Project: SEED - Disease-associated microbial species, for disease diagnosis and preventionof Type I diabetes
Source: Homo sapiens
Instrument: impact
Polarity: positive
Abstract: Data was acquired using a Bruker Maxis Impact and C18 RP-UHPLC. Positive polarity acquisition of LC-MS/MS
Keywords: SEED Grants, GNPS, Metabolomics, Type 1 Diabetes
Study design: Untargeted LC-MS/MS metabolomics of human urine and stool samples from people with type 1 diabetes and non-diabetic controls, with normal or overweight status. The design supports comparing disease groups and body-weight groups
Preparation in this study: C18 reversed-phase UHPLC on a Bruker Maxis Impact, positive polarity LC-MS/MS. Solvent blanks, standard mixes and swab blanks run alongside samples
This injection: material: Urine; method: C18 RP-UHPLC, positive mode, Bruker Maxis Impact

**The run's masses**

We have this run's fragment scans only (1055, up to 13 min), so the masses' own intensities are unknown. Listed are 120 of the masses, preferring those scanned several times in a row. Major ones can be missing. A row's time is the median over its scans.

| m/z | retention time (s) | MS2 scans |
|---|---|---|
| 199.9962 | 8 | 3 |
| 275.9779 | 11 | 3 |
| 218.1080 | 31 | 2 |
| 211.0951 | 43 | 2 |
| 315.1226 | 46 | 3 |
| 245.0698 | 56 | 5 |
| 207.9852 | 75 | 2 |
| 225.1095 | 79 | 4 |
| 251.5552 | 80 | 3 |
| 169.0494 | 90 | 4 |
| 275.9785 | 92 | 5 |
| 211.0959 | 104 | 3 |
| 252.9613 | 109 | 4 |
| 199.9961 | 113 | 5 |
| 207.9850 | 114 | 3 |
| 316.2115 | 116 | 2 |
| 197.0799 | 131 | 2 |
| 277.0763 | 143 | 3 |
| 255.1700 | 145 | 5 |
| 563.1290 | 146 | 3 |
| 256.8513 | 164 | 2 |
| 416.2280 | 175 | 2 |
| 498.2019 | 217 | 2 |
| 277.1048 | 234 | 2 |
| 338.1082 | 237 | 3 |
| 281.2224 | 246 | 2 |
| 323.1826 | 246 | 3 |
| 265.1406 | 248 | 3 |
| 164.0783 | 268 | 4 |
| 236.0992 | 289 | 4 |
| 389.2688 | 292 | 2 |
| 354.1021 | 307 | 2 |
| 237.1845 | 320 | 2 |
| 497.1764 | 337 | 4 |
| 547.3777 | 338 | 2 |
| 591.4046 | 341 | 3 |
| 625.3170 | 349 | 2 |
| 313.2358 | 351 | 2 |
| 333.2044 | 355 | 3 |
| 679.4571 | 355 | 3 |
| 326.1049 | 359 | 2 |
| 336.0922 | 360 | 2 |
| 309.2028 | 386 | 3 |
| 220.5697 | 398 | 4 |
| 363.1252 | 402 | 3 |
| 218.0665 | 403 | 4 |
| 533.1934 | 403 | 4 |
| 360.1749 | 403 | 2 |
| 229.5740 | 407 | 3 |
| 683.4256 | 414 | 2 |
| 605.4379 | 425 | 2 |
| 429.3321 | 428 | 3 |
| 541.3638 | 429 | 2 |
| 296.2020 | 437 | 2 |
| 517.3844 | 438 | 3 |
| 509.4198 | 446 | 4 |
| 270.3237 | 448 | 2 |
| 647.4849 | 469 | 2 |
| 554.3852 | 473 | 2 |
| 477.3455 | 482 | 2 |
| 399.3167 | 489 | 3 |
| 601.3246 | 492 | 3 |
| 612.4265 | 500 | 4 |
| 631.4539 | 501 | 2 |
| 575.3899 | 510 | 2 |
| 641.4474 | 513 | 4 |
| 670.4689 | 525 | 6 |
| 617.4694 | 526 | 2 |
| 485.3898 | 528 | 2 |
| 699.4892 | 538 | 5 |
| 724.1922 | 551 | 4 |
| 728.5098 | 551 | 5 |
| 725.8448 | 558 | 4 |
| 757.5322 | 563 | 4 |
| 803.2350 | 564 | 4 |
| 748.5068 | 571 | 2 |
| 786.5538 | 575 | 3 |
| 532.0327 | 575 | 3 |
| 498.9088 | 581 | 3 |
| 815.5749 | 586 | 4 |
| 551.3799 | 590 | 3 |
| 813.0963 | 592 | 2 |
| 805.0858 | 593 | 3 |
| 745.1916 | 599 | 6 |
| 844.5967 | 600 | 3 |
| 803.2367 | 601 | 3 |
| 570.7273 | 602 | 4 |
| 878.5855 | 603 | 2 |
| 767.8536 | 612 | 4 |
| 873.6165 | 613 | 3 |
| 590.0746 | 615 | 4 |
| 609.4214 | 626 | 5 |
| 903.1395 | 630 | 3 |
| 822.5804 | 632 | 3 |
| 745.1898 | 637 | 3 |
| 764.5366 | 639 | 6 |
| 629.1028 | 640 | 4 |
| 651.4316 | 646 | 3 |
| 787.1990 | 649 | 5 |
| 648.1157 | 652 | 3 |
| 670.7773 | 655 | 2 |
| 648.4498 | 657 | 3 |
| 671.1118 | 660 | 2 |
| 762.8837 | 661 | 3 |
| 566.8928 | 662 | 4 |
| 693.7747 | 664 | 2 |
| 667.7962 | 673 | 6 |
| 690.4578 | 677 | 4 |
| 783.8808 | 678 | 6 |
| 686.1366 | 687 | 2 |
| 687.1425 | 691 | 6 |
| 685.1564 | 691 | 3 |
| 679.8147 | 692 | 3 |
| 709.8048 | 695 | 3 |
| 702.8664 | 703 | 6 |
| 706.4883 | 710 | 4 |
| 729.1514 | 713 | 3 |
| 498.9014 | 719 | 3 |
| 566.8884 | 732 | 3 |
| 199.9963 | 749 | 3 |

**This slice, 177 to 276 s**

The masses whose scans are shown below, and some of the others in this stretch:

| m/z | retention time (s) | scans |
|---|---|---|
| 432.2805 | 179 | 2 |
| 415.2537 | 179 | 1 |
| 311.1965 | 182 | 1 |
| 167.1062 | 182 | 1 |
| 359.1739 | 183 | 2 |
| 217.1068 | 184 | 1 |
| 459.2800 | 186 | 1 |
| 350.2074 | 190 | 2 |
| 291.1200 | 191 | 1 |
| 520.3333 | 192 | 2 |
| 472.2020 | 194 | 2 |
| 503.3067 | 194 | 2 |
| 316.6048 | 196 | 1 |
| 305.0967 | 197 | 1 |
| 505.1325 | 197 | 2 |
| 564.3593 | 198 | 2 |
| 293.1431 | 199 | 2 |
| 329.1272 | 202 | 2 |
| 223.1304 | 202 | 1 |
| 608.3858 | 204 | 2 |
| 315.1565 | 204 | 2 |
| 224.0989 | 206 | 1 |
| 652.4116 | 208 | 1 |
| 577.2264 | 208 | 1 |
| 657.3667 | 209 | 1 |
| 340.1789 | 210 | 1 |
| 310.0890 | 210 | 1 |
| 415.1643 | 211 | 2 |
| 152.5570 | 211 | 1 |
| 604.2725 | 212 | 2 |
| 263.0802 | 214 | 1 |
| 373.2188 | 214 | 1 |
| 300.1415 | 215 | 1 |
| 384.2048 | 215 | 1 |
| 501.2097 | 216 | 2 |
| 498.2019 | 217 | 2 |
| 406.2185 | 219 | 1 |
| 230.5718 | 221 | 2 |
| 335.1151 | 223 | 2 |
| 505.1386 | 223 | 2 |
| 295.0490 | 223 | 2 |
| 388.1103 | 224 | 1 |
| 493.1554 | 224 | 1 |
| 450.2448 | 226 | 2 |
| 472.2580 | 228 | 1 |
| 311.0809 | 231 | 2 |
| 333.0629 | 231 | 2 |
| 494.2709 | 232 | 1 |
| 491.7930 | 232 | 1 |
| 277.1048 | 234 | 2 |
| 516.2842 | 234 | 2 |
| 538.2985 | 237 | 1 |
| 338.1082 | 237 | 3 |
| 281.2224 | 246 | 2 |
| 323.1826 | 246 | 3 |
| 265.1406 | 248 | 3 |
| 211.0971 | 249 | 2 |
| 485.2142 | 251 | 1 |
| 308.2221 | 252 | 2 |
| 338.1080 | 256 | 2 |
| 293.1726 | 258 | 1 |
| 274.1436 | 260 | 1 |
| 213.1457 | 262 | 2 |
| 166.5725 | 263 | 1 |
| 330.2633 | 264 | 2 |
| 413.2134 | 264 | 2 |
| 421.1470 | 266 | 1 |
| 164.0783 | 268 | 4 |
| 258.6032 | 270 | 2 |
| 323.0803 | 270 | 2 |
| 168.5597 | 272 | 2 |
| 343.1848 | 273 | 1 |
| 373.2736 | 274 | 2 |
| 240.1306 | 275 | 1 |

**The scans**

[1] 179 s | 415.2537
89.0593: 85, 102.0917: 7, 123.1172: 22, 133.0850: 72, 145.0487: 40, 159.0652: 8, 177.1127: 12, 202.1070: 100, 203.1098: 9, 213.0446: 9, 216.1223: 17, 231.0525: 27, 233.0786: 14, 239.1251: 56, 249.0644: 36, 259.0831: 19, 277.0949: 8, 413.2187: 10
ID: Composition C18H39O10+; not identified further. Some main peaks are unassigned, so the spectrum may be mixed.

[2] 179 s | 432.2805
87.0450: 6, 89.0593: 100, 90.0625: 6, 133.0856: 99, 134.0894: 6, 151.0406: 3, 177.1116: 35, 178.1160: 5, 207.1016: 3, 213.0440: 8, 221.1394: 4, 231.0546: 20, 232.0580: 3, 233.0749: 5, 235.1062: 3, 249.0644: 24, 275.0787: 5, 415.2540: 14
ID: [M+NH4]+ of C18H38O10, probably Nonaethylene glycol, OCCOCCOCCOCCOCCOCCOCCOCCOCCO. Class: Organooxygen compounds.
Annotated peaks:
m/z 415.2540 C18H39O10+ loss of NH3
m/z 177.1116 C8H17O4+ from *CCOCCOCCOCCO
m/z 133.0856 C6H13O3+ from *CCOCCOCCO
m/z 89.0593 C4H9O2+ from *CCOCCO
m/z 87.0450 C4H7O2+
Ranked candidates for C18H38O10 [M+NH4]+:
84% Nonaethylene glycol, OCCOCCOCCOCCOCCOCCOCCOCCOCCO
16% other

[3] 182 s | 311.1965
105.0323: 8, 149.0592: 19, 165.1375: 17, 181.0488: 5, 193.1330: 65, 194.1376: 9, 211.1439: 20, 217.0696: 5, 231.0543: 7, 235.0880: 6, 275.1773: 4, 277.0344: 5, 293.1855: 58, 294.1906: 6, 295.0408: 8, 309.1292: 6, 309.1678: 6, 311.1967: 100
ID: Best ion formula, uncertain: C16H27N2O4+. This scan alone may not settle the call.
Annotated peaks:
m/z 311.1967 C16H27N2O4+ precursor
m/z 293.1855 C16H25N2O3+ loss of H2O
m/z 275.1773 C16H23N2O2+ loss of 2 H2O
m/z 211.1439 C11H19N2O2+
m/z 193.1330 C11H17N2O+
m/z 181.0488 C9H9O4+
m/z 165.1375 C10H17N2+
m/z 149.0592 C9H9O2+
m/z 105.0323 C7H5O+

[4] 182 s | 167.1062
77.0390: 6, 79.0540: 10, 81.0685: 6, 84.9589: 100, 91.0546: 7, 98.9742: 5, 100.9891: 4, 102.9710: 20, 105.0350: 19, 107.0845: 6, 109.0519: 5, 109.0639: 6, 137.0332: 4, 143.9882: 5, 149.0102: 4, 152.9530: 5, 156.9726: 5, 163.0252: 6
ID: Best ion formula, uncertain: C10H15O2+. This scan alone may not settle the call. Some main peaks are unassigned, so the spectrum may be mixed.

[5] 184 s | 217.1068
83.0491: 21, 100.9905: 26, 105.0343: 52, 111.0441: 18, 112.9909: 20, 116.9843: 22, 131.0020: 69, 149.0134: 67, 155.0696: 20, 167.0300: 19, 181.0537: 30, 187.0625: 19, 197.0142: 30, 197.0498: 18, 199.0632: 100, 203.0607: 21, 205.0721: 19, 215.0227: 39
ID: Best ion formula, uncertain: C10H17O5+. This spectrum alone may not be enough to confirm it. Some main peaks are unassigned, so the spectrum may be mixed.

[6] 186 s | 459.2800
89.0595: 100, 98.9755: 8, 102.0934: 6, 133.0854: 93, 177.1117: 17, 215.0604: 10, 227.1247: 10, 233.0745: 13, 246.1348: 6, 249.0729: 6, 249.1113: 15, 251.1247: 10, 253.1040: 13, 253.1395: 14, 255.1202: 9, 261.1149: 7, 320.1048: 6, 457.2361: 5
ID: [M+H]+ of C20H42O11, probably decaethylene glycol, OCCOCCOCCOCCOCCOCCOCCOCCOCCOCCO. This scan alone may not settle the call.
Annotated peaks:
m/z 249.1113 C14H17O4+
m/z 177.1117 C8H17O4+ from *CCOCCOCCOCCO
m/z 133.0854 C6H13O3+ from *CCOCCOCCO
m/z 89.0595 C4H9O2+ from *CCOCCO
Ranked candidates for C20H42O11 [M+H]+:
76% decaethylene glycol, OCCOCCOCCOCCOCCOCCOCCOCCOCCOCCO
24% other

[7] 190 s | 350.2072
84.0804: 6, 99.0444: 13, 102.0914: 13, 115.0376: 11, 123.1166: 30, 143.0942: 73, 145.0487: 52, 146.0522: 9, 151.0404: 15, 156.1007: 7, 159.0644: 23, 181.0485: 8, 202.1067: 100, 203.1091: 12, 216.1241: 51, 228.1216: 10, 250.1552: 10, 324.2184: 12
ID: Small ions: 84.0804 C5H10N+. Candidate ion formulas, none certain: C18H28N3O4+, score 0.22. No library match.

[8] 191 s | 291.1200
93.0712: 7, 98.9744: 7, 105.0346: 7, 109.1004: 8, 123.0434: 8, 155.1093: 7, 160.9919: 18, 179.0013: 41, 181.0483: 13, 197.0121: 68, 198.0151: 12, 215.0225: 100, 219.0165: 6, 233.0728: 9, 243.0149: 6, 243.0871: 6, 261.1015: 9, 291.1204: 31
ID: Small ions: 93.0712 C7H9+. No formula scored well. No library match.

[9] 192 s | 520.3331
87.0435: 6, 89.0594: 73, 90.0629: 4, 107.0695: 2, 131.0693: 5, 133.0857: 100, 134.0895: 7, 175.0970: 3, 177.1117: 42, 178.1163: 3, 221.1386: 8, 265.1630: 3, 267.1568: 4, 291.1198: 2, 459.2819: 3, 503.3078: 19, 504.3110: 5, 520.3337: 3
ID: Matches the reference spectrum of undecaethylene glycol. Formula C22H46O12, ion [M+NH4]+, structure C(CO)OCCOCCOCCOCCOCCOCCOCCOCCOCCOCCO. (Organooxygen compounds).
Annotated peaks:
m/z 520.3337 C22H50NO12+ precursor
m/z 503.3078 C22H47O12+ loss of NH3
m/z 221.1386 C10H21O5+ from *CCOCCOCCOCCOCCO
m/z 177.1117 C8H17O4+ from *CCOCCOCCOCCO
m/z 175.0970 C8H15O4+
m/z 133.0857 C6H13O3+ from *CCOCCOCCO
m/z 131.0693 C6H11O3+
m/z 89.0594 C4H9O2+ from *CCOCCO
m/z 87.0435 C4H7O2+

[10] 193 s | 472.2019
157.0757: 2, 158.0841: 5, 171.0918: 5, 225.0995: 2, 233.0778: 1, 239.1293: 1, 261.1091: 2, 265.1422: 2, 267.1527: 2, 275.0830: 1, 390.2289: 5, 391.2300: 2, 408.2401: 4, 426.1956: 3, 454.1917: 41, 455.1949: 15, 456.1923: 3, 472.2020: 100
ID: Mass differences fit H2O to 454.1917. No formula scored well. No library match.

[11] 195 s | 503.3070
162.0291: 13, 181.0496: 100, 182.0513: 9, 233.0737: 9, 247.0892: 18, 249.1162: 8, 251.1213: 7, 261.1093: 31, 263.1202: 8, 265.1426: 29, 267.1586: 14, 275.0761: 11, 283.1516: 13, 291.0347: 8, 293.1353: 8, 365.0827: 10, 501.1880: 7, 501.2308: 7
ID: Elutes with scan 9, and the two masses fit one molecule, C22H46O12, as [M+NH4]+ there and [M+H]+ here. [M+H]+ of C22H46O12, probably undecaethylene glycol, OCCOCCOCCOCCOCCOCCOCCOCCOCCOCCOCCO. Class: Organooxygen compounds. This scan alone may not settle the call.
Annotated peaks:
m/z 275.0761 C11H15O8+
m/z 267.1586 C15H23O4+
m/z 265.1426 C15H21O4+
m/z 181.0496 C9H9O4+
Ranked candidates for C22H46O12 [M+H]+:
79% undecaethylene glycol, OCCOCCOCCOCCOCCOCCOCCOCCOCCOCCOCCO
21% other

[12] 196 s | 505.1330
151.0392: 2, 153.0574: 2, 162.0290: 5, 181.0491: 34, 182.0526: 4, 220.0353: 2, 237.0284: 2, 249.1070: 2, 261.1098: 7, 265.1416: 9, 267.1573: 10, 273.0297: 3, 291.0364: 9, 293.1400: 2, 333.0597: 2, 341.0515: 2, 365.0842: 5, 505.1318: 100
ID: Best ion formula, uncertain: C22H26NaO12+.
Annotated peaks:
m/z 505.1318 C22H26NaO12+ precursor
m/z 293.1400 C16H21O5+
m/z 291.0364 C10H11O10+
m/z 151.0392 C8H7O3+
Ranked candidates for C22H26O12 [M+Na]+:
11% 4-Hydroxy-2-methoxyphenol 1-O-(6-O-syringoyl)glucoside, COc1cc(O)ccc1OC1OC(COC(=O)c2cc(OC)c(O)c(OC)c2)C(O)C(O)C1O
10% COc1cc(OC2OC(COC(=O)c3cc(OC)c(O)c(OC)c3)C(O)C(O)C2O)ccc1O
79% other

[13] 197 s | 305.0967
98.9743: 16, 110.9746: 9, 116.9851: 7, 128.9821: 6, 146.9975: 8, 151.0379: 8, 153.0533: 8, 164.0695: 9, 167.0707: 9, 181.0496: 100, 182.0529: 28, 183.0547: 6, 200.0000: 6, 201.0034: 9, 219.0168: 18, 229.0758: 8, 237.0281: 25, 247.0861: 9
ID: Reads as calcium adduct ion (CaC11H23NO4S+).

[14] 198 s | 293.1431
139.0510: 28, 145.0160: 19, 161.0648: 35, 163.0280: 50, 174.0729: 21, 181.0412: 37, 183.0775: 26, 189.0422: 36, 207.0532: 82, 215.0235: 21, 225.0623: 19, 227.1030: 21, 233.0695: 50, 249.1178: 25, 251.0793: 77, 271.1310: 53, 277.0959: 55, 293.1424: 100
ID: Reads as calcium adduct ion (CaC15H25O3+).

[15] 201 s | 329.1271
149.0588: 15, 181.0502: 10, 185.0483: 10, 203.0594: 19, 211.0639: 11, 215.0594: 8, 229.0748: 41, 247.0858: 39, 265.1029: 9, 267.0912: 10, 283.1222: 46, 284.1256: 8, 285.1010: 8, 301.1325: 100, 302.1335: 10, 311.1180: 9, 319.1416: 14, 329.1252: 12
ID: Mass differences fit CO to 301.1325, CH2O2 to 283.1222. Candidate ion formulas, none certain: C15H22ClN2O4+, score 0.16. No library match.

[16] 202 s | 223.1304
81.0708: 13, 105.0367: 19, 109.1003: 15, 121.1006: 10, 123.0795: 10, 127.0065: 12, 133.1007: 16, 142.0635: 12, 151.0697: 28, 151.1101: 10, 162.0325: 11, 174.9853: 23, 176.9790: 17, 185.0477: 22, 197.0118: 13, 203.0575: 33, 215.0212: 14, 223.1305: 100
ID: Best ion formula, uncertain: C13H19O3+. This scan alone may not settle the call. Some main peaks are unassigned, so the spectrum may be mixed.

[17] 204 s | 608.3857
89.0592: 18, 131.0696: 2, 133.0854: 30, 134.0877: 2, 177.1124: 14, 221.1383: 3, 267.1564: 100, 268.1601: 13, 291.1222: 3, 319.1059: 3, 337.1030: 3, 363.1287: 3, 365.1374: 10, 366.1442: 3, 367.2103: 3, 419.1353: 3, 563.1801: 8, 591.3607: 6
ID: [M+NH4]+ of C26H54O14, probably HO-PEG13-OH, OCCOCCOCCOCCOCCOCCOCCOCCOCCOCCOCCOCCOCCO. Class: Organooxygen compounds.
Annotated peaks:
m/z 591.3607 C26H55O14+ loss of NH3
m/z 267.1564 C15H23O4+
m/z 177.1124 C8H17O4+ from *CCOCCOCCOCCO
m/z 133.0854 C6H13O3+ from *CCOCCOCCO
m/z 89.0592 C4H9O2+ from *CCOCCO
Ranked candidates for C26H54O14 [M+NH4]+:
71% HO-PEG13-OH, OCCOCCOCCOCCOCCOCCOCCOCCOCCOCCOCCOCCOCCO
29% other

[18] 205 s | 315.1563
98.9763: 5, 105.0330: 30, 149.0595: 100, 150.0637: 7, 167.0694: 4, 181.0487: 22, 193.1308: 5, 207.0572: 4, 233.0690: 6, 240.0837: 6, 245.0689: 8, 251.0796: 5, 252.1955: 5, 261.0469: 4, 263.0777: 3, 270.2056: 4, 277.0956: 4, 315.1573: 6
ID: Likely formula C19H22O4 ([M+H]+, ion C19H23O4+). This scan alone may not settle the call.
Annotated peaks:
m/z 315.1573 C19H23O4+ precursor
m/z 181.0487 C9H9O4+
m/z 167.0694 C9H11O3+
m/z 149.0595 C9H9O2+
m/z 105.0330 C7H5O+
Ranked candidates for C19H22O4 [M+H]+:
10% 2-(4-butoxyphenoxy)ethyl benzoate, CCCCOc1ccc(OCCOC(=O)c2ccccc2)cc1
5% 2-[2-(1-phenylethoxy)ethoxy]ethyl benzoate, CC(OCCOCCOC(=O)c1ccccc1)c1ccccc1
3% 2-[1-(4-ethylphenoxy)ethoxy]ethyl benzoate, CCc1ccc(OC(C)OCCOC(=O)c2ccccc2)cc1
82% other

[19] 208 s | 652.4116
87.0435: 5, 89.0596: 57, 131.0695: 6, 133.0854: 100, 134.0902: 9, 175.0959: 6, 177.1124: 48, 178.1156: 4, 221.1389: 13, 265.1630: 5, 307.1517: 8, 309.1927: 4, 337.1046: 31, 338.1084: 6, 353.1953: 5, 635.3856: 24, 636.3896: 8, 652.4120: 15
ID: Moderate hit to HO-PEG14-OH, OCCOCCOCCOCCOCCOCCOCCOCCOCCOCCOCCOCCOCCOCCO; C28H58O15 as [M+NH4]+. The formula is firmer than the structure.
Annotated peaks:
m/z 652.4120 C28H62NO15+ precursor
m/z 635.3856 C28H59O15+ loss of NH3
m/z 309.1927 C14H29O7+
m/z 221.1389 C10H21O5+
m/z 177.1124 C8H17O4+
m/z 175.0959 C8H15O4+
m/z 133.0854 C6H13O3+
m/z 131.0695 C6H11O3+
m/z 89.0596 C4H9O2+
m/z 87.0435 C4H7O2+

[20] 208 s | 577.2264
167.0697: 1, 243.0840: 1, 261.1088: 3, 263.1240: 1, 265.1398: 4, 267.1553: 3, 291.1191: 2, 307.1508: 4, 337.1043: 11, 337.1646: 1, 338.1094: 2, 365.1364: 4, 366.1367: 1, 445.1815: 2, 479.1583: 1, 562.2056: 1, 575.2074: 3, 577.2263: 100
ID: Mass differences fit C5H8O4 to 445.1815. Candidate ion formulas, none certain: C27H38NaO12+, score 0.10. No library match.

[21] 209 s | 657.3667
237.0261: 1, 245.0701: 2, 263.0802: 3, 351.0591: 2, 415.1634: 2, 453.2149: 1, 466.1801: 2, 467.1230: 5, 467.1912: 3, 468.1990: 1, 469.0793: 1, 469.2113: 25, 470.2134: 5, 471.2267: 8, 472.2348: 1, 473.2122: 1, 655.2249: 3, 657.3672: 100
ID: Comes out with scan 19, and together they fit one molecule, C28H58O15, as [M+NH4]+ there and [M+Na]+ here. That would make the ion C28H58NaO15+.

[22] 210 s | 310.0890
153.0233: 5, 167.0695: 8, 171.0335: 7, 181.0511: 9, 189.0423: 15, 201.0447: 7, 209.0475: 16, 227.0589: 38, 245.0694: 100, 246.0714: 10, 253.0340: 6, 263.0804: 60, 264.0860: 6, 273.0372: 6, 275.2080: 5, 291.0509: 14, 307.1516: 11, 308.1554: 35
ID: Candidate ion formulas, none certain: C14H16NO7+, score 0.17. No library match.

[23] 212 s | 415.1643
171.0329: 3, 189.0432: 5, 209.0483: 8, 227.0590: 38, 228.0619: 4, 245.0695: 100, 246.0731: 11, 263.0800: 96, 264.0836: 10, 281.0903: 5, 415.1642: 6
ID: Candidate ion formulas, none certain: C17H27N4O6S+, score 0.09. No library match.

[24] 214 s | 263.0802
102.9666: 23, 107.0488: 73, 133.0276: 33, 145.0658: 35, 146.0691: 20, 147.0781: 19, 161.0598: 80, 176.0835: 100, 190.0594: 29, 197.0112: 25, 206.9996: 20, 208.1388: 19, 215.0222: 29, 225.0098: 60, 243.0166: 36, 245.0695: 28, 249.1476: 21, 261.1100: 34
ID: Mass differences fit H2O to 245.0695. Candidate ion formulas, none certain: C9H16N2O5P+, score 0.29. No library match.

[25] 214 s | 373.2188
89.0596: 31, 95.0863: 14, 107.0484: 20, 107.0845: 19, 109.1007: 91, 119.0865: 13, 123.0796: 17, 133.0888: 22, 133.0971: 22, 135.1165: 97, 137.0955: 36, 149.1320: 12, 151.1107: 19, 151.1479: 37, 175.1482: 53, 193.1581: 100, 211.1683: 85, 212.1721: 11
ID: Likely formula C19H32O7 ([M+H]+, ion C19H33O7+). Class: Fatty Acyls.
Annotated peaks:
m/z 211.1683 C13H23O2+
m/z 193.1581 C13H21O+
m/z 175.1482 C13H19+
m/z 151.1479 C11H19+
m/z 151.1107 C10H15O+
m/z 149.1320 C11H17+
m/z 137.0955 C9H13O+
m/z 135.1165 C10H15+
m/z 123.0796 C8H11O+
m/z 119.0865 C9H11+
m/z 109.1007 C8H13+
m/z 107.0845 C8H11+
m/z 107.0484 C7H7O+
m/z 95.0863 C7H11+
m/z 89.0596 C4H9O2+
Ranked candidates for C19H32O7 [M+H]+:
12% CC1=CC(=O)CC(C)(C)C1CCC(C)OC1OC(CO)C(O)C(O)C1O
88% other

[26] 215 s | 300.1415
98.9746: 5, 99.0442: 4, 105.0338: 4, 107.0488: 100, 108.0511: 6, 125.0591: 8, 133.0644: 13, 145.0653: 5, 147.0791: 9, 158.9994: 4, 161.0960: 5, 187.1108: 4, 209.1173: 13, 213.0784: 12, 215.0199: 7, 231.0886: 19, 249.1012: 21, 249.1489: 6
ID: Candidate ion formulas, none certain: C14H22NO6+, score 0.19. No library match.

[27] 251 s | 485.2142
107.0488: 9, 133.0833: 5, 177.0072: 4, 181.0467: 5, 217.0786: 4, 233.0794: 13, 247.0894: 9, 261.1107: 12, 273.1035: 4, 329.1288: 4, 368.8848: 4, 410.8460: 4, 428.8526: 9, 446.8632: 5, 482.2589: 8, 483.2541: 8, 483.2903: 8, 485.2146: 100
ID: Composition C25H34NaO8+; not identified further. This ion alone may not settle the call.

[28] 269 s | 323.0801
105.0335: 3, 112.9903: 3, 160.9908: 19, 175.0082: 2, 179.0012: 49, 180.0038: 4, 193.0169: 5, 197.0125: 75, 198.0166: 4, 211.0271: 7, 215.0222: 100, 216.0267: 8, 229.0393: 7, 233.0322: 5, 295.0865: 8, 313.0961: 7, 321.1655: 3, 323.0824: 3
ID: Reads as metal adduct ion.

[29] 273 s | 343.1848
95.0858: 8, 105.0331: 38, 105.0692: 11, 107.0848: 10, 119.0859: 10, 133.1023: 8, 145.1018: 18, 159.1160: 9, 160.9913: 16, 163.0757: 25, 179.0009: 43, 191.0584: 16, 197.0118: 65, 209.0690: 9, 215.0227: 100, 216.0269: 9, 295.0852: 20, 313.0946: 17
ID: Best ion formula, uncertain: C19H28NaO4+. This ion alone may not settle the call. Some main peaks are unassigned, so the spectrum may be mixed.

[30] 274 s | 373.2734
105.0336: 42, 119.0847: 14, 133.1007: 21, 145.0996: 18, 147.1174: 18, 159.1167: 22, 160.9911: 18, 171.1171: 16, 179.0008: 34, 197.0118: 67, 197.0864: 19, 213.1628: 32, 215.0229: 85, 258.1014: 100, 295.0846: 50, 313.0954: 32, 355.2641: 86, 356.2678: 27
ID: Composition C24H37O3+; not identified further. Some main peaks are unassigned, so the spectrum may be mixed.

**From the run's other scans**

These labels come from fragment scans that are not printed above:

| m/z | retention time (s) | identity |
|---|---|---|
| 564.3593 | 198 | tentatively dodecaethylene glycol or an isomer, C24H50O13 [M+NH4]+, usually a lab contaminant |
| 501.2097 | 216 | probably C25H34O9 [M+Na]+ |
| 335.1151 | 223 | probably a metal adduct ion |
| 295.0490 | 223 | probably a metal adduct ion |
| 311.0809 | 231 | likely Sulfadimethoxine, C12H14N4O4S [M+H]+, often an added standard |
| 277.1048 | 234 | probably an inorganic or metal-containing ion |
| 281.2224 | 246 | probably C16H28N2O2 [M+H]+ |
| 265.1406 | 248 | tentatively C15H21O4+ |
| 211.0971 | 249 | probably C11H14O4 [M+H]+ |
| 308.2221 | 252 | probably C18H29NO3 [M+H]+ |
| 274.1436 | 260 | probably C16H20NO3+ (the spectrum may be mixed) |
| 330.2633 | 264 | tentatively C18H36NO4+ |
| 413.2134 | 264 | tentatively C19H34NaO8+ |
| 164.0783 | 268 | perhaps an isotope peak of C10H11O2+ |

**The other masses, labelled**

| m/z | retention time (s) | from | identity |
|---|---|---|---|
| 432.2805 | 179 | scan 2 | likely Nonaethylene glycol, C18H38O10 [M+NH4]+, usually a lab contaminant |
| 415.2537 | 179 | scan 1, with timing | probably [M+H]+ of the molecule that gives 432.2805 (likely Nonaethylene glycol), usually a lab contaminant |
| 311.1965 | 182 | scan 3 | tentatively C16H27N2O4+ |
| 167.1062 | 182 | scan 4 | tentatively C10H15O2+ (the spectrum may be mixed) |
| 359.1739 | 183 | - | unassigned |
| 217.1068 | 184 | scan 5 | tentatively C10H17O5+ (the spectrum may be mixed) |
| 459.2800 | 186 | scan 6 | likely decaethylene glycol, C20H42O11 [M+H]+, usually a lab contaminant |
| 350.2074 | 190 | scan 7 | unassigned |
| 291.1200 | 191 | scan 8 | unassigned |
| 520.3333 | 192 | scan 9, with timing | probably [M+NH4]+ of the molecule that gives 503.3067 (likely undecaethylene glycol), usually a lab contaminant |
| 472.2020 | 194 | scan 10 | unassigned |
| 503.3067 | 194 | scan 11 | likely undecaethylene glycol, C22H46O12 [M+H]+, usually a lab contaminant |
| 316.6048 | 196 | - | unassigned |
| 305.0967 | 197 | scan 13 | probably a calcium adduct ion |
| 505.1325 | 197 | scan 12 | tentatively C22H26NaO12+ |
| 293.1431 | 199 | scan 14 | probably a calcium adduct ion |
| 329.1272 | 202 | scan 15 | unassigned |
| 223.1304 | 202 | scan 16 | tentatively C13H19O3+ (the spectrum may be mixed) |
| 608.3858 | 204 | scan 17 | likely HO-PEG13-OH, C26H54O14 [M+NH4]+, usually a lab contaminant |
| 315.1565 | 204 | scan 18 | probably C19H22O4 [M+H]+ |
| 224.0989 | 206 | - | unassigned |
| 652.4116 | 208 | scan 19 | tentatively HO-PEG14-OH or an isomer, C28H58O15 [M+NH4]+, usually a lab contaminant |
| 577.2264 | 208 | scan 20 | unassigned |
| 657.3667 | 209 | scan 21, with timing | probably [M+Na]+ of the molecule that gives 652.4116 (tentatively HO-PEG14-OH or an isomer), usually a lab contaminant |
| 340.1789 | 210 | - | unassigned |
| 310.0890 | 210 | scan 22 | unassigned |
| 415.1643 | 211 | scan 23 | unassigned |
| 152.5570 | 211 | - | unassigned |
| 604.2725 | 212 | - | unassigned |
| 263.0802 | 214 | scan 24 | unassigned |
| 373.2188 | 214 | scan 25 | probably C19H32O7 [M+H]+ |
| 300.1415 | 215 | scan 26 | unassigned |
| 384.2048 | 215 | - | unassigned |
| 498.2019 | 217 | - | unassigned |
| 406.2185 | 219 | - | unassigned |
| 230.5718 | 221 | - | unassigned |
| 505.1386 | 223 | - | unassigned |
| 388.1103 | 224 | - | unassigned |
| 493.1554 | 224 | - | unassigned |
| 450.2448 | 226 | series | likely a PEG-type polymer or detergent, one of a series 44.026 Da apart in neutral mass |
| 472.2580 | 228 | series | likely a PEG-type polymer or detergent, one of a series 44.026 Da apart in neutral mass |
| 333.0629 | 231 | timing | probably [M+Na]+ of the molecule that gives 311.0809 (likely Sulfadimethoxine), often an added standard |
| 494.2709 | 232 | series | likely a PEG-type polymer or detergent, one of a series 44.026 Da apart in neutral mass |
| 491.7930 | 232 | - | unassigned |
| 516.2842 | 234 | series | likely a PEG-type polymer or detergent, one of a series 44.026 Da apart in neutral mass |
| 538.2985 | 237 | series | likely a PEG-type polymer or detergent, one of a series 44.026 Da apart in neutral mass |
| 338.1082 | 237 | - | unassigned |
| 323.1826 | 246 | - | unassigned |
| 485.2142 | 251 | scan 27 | probably C25H34NaO8+ |
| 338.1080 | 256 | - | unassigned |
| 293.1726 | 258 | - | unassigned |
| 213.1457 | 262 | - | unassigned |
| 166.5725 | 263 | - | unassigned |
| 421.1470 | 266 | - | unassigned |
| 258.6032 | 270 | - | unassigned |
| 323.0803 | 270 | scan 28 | probably a metal adduct ion |
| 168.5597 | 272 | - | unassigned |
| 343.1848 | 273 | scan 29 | tentatively C19H28NaO4+ (the spectrum may be mixed) |
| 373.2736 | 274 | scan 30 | probably C24H37O3+ (the spectrum may be mixed) |
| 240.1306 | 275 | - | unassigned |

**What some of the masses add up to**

- At 179 s, 2 masses probably come from one molecule, likely Nonaethylene glycol (C18H38O10), usually a lab contaminant: 432.2805 [M+NH4]+ and 415.2537 [M+H]+.
- At 194 s, 2 masses probably come from one molecule, likely undecaethylene glycol (C22H46O12), usually a lab contaminant: 503.3067 [M+H]+ and 520.3333 [M+NH4]+.
- At 208 s, 2 masses probably come from one molecule, tentatively HO-PEG14-OH or an isomer (C28H58O15), usually a lab contaminant: 652.4116 [M+NH4]+ and 657.3667 [M+Na]+.
- At 231 s, 2 masses probably come from one molecule, likely Sulfadimethoxine (C12H14N4O4S), often an added standard: 311.0809 [M+H]+ and 333.0629 [M+Na]+.